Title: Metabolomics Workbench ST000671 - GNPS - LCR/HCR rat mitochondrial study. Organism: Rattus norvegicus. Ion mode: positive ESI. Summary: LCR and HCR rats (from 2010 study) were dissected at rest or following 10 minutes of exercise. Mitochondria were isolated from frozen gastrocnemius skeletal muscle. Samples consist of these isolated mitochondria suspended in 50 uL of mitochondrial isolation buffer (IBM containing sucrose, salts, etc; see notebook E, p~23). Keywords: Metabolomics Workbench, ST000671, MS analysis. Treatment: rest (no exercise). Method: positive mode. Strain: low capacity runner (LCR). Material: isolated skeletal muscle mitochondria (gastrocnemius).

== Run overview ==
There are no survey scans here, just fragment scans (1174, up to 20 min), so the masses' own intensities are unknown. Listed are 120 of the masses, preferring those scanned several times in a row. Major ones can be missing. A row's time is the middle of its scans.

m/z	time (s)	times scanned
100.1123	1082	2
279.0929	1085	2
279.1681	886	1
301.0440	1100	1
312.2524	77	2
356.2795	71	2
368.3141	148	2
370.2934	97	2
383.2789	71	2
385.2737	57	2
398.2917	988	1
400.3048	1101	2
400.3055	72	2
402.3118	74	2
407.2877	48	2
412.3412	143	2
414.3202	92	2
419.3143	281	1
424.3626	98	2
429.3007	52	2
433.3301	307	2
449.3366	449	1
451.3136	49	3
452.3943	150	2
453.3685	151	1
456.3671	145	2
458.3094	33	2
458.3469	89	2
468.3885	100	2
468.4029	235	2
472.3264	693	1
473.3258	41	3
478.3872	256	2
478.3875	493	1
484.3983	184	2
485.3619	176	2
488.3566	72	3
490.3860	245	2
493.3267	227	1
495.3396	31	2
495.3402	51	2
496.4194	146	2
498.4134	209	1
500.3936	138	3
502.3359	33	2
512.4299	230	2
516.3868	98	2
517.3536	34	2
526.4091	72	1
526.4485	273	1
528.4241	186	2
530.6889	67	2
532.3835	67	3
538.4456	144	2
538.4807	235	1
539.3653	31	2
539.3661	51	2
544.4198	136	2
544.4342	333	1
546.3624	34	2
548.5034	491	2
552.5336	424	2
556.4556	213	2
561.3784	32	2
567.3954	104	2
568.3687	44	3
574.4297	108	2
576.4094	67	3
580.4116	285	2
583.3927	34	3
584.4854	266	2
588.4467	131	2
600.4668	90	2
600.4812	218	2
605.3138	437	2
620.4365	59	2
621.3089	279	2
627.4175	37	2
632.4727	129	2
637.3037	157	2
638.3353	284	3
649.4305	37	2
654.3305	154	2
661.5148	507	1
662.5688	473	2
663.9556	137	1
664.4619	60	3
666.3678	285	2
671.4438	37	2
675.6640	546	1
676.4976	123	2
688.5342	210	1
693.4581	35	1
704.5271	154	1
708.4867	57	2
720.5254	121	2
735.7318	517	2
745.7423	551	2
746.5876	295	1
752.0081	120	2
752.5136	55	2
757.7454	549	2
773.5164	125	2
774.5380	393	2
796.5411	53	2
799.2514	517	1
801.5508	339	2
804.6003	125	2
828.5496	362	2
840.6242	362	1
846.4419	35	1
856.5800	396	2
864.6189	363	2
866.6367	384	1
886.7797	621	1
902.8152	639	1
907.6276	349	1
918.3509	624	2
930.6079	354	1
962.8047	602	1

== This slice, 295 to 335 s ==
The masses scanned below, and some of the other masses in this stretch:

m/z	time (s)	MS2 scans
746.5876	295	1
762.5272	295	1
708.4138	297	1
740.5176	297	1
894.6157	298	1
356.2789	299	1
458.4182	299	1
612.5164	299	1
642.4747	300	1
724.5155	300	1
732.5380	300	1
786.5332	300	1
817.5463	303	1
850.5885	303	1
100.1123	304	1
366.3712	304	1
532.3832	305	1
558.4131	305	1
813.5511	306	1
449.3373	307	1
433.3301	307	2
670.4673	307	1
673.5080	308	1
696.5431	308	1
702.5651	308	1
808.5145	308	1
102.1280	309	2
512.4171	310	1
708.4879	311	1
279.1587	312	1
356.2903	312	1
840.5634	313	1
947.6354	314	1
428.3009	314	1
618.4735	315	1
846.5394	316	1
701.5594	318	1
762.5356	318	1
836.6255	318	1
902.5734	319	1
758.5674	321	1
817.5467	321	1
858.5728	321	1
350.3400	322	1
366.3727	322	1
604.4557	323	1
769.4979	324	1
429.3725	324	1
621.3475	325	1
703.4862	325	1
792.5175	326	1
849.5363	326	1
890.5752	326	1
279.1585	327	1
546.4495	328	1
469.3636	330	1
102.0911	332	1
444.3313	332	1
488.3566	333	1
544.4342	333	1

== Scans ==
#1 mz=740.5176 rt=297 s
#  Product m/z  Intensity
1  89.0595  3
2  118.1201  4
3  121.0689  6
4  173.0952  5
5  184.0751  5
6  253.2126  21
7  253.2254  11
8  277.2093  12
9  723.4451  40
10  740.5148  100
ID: Tentative composition C41H75NO8P+. This scan alone may not settle the call.

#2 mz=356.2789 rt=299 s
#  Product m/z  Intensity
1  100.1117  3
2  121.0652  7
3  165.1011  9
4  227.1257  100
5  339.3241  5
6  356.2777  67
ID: Tentative composition C20H38NO4+.

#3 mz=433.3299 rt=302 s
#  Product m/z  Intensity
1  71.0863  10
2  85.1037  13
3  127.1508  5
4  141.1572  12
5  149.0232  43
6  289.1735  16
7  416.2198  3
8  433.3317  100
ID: Ion formula C27H45O4+; adduct and structure open. This scan alone may not settle the call.
Fragment ions:
  433.3317 C27H45O4+ (precursor)
  149.0232 C8H5O3+
  71.0863 C5H11+

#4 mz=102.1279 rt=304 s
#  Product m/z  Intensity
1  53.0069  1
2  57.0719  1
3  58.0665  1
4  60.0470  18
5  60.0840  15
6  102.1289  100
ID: Tentative composition C6H16N+.

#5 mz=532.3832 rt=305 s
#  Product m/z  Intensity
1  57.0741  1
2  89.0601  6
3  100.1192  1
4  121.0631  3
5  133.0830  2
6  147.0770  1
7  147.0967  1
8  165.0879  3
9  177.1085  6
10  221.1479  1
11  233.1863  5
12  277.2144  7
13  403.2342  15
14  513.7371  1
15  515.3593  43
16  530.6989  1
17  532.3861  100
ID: Tentative composition C28H54NO8+. This spectrum alone may not be enough to confirm it.
Fragment ions:
  532.3861 C28H54NO8+ (precursor)
  515.3593 C28H51O8+
  403.2342 C20H35O8+
Possible structures for C28H50O8 [M+NH4]+ (probability):
  CC(C)(C)CC(C)(C)c1ccc(OCCOCCOCCOCCOCCOCCOCCO)cc1 (0.35)
  other (0.65)

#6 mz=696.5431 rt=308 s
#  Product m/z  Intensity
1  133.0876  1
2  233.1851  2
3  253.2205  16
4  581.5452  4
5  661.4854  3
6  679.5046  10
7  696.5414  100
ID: Tentative composition C37H77NO8P+. The selected precursor is its M+2 isotope peak.

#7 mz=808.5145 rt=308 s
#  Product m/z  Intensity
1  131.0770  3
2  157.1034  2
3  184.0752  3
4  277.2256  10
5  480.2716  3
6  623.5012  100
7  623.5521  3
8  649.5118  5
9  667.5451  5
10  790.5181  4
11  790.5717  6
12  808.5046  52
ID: PS 38:6, C44H74NO10P, [M+H]+; phosphatidylserine by its class-specific fragments.

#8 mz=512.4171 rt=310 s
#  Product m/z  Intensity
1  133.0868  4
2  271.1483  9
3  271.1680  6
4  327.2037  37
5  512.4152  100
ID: Tentative composition C26H58NO8+. This scan alone may not settle the call.

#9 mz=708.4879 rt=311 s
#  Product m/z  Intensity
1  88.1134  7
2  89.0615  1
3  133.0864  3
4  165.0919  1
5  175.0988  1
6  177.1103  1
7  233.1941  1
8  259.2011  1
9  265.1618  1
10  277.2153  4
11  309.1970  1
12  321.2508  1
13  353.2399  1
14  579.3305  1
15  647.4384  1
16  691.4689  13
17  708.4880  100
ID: Low-mass fragments fit 165.0919 C10H13O2+, 133.0864 C6H13O3+. Possible markers: 133.0864 (polyethylene glycol unit).

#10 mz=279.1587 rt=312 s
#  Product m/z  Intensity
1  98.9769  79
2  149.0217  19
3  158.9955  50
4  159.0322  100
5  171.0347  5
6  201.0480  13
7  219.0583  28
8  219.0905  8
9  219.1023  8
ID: Reads as calcium adduct ion (CaC10H27N2O4+).

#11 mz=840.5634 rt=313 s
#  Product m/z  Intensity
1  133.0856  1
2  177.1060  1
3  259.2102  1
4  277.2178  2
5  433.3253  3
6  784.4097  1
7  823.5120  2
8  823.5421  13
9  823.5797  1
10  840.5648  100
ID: Tentative composition C46H81NO10P+. The selected precursor is its M+2 isotope peak.

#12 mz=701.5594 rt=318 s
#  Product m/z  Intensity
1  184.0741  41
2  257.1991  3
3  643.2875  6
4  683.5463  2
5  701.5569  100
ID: Likely the lipid SM 34:2;O2 (C39H77N2O6P, [M+H]+).
Fragment ions:
  701.5569 C39H78N2O6P+ (precursor)
  184.0741 C5H15NO4P+

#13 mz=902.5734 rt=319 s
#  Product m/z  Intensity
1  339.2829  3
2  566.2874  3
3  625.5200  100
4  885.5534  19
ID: [M+NH4]+ of PI 38:5, C47H81O13P (rule-based lipid annotation).
Fragment ions:
  885.5534 C47H82O13P+

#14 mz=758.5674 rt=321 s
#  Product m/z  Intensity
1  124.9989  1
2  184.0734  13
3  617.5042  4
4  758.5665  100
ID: C42H81NO8P+; most likely C42H80NO8P as [M+H]+. No structure assigned. Class: Glycerophospholipids.
Fragment ions:
  758.5665 C42H81NO8P+ (precursor)
  617.5042 C39H70O3P+
  184.0734 C5H15NO4P+

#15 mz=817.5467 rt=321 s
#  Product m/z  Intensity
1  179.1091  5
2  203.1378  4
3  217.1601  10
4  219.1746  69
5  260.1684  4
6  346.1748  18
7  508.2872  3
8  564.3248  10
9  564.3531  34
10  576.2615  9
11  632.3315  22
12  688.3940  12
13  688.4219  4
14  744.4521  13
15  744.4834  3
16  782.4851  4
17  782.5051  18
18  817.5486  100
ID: C48H73N4O7+; most likely C48H69N3O7 as [M+NH4]+. No structure assigned.
Fragment ions:
  817.5486 C48H73N4O7+ (precursor)
  744.4834 C46H66NO7+
  688.4219 C42H58NO7+
  688.3940 C40H54N3O7+
  632.3315 C36H46N3O7+
  564.3531 C29H48N4O7+•
  346.1748 C18H24N3O4+
  219.1746 C15H23O+
Possible structures for C48H69N3O7 [M+NH4]+ (probability):
  CC(C)(C)c1cc(Cn2c(=O)n(Cc3cc(C(C)(C)C)c(O)c(C(C)(C)C)c3)c(=O)n(C(O)c3cc(C(C)(C)C)c(O)c(C(C)(C)C)c3)c2=O)cc(C(C)(C)C)c1O (in silico) (0.12)
  CC(C)(C)c1cc(Cn2c(=O)n(Cc3cc(C(C)(C)C)c(O)c(C(C)(C)C)c3)c(=O)n(Cc3cc(C(C)(C)C)c(O)c(C(C)(C)CO)c3)c2=O)cc(C(C)(C)C)c1O (in silico) (0.04)
  other (0.84)

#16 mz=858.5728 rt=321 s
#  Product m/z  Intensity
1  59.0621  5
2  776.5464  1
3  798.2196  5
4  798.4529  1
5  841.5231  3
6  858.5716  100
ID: Tentative composition C50H76N5O7+. This ion alone may not settle the call.

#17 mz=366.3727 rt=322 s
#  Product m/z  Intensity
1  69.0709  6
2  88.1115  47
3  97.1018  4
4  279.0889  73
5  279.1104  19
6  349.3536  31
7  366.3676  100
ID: Low-mass fragments fit 97.1018 C7H13+, 88.1115 C5H14N+.

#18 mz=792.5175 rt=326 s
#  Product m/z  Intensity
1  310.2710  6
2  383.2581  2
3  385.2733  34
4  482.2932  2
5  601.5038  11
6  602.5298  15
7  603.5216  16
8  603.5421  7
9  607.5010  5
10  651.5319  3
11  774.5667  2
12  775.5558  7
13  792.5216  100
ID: Tentatively the lipid PS O-38:7 (C44H74NO9P, [M+H]+). This scan alone may not settle the call.
Fragment ions:
  792.5216 C44H75NO9P+ (precursor)
  651.5319 C43H71O4+

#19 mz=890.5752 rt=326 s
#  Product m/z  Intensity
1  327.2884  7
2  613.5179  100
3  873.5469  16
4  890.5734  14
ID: C46H85NO13P+; most likely C46H81O13P as [M+NH4]+. No structure assigned. Class: Glycerophospholipids.
Fragment ions:
  890.5734 C46H85NO13P+ (precursor)
  873.5469 C46H82O13P+
  613.5179 C40H69O4+
  327.2884 C20H39O3+

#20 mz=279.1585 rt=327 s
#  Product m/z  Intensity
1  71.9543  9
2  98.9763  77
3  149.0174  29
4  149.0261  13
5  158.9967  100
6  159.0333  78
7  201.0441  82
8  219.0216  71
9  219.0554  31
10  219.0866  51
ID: Reads as calcium adduct ion (CaC10H27N2O4+).

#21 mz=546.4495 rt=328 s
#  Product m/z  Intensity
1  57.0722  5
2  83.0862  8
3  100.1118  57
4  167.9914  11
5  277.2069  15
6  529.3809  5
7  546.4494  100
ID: Low-mass fragments fit 100.1118 C6H14N+, 83.0862 C6H11+.

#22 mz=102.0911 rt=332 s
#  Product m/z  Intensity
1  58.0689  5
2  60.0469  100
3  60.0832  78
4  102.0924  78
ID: Tentative composition C5H12NO+.

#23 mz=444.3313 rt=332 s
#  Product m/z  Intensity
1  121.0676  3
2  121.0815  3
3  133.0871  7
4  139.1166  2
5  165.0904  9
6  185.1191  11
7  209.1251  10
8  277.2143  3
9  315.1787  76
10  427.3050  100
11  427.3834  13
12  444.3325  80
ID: Tentative composition C24H46NO6+. This spectrum alone may not be enough to confirm it.
Fragment ions:
  444.3325 C24H46NO6+ (precursor)
  427.3050 C24H43O6+
  185.1191 C13H15N+•
  165.0904 C10H13O2+
Possible structures for C24H42O6 [M+NH4]+ (probability):
  CC(C)(C)CC(C)(C)c1ccc(OCCOCCOCCOCCOCCO)cc1 (0.46)
  other (0.54)

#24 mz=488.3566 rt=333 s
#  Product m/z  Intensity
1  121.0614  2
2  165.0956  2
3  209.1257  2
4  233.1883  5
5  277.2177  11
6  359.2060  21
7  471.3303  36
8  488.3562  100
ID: Tentatively CC(C)(C)CC(C)(C)c1ccc(OCCOCCOCCOCCOCCOCCO)cc1 or a related isomer (C26H46O7, [M+NH4]+). Class: Benzene and substituted derivatives.
Fragment ions:
  488.3562 C26H50NO7+ (precursor)
  471.3303 C26H47O7+
  359.2060 C18H31O7+
Possible structures for C26H46O7 [M+NH4]+ (probability):
  CC(C)(C)CC(C)(C)c1ccc(OCCOCCOCCOCCOCCOCCO)cc1 (0.45)
  other (0.55)

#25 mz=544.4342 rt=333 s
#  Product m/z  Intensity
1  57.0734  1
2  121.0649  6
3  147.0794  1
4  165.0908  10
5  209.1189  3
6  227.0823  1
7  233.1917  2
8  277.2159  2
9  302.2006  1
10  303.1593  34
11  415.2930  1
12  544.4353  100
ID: C34H58NO4+; most likely C34H54O4 as [M+NH4]+. No structure assigned.
Fragment ions:
  544.4353 C34H58NO4+ (precursor)
  303.1593 C18H23O4+
  277.2159 C18H29O2+
  165.0908 C10H13O2+
  121.0649 C8H9O+
Possible structures for C34H54O4 [M+NH4]+ (probability):
  CC(C)(C)CC(C)(C)c1ccc(OCCOCCOCCOc2ccc(C(C)(C)CC(C)(C)C)cc2)cc1 (in silico) (0.17)
  other (0.83)

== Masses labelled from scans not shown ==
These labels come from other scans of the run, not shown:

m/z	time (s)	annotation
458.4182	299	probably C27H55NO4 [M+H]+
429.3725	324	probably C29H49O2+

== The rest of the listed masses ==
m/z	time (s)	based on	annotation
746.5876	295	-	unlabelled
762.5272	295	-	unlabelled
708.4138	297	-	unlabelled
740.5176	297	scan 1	tentatively C41H75NO8P+
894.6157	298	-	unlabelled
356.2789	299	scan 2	tentatively C20H38NO4+
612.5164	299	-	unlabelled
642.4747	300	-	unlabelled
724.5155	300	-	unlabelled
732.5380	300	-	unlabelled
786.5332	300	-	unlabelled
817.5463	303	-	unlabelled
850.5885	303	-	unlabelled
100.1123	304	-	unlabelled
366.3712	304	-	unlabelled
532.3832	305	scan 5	tentatively C28H54NO8+
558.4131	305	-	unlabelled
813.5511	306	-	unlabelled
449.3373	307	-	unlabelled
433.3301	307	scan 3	probably C27H45O4+
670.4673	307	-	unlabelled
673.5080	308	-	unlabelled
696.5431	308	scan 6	perhaps an isotope peak of C37H77NO8P+
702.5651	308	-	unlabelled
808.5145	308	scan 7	PS 38:6, C44H74NO10P [M+H]+
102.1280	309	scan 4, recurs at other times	tentatively C6H16N+ (perhaps background, or a peak's tail)
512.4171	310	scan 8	tentatively C26H58NO8+
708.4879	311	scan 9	unlabelled
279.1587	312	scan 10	probably a calcium adduct ion
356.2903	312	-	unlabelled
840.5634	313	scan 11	perhaps an isotope peak of C46H81NO10P+
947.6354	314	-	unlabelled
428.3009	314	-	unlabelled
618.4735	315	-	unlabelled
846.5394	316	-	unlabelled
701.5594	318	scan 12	likely SM 34:2;O2, C39H77N2O6P [M+H]+
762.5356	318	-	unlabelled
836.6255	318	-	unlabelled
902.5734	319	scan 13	PI 38:5, C47H81O13P [M+NH4]+
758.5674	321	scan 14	probably C42H80NO8P [M+H]+
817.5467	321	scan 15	probably C48H69N3O7 [M+NH4]+
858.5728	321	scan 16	tentatively C50H76N5O7+
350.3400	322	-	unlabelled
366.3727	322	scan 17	unlabelled
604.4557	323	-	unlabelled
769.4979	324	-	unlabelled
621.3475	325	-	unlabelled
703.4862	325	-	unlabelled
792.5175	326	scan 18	tentatively PS O-38:7, C44H74NO9P [M+H]+
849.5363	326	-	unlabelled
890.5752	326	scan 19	probably C46H81O13P [M+NH4]+
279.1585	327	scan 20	probably a calcium adduct ion
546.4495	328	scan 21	unlabelled
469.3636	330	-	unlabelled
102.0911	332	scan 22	tentatively C5H12NO+
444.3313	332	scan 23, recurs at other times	tentatively C24H46NO6+ (perhaps background, or a peak's tail)
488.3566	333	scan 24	tentatively CC(C)(C)CC(C)(C)c1ccc(OCCOCCOCCOCCOCCOCCO)cc1 or an isomer, C26H46O7 [M+NH4]+, usually a lab contaminant
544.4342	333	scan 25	probably C34H54O4 [M+NH4]+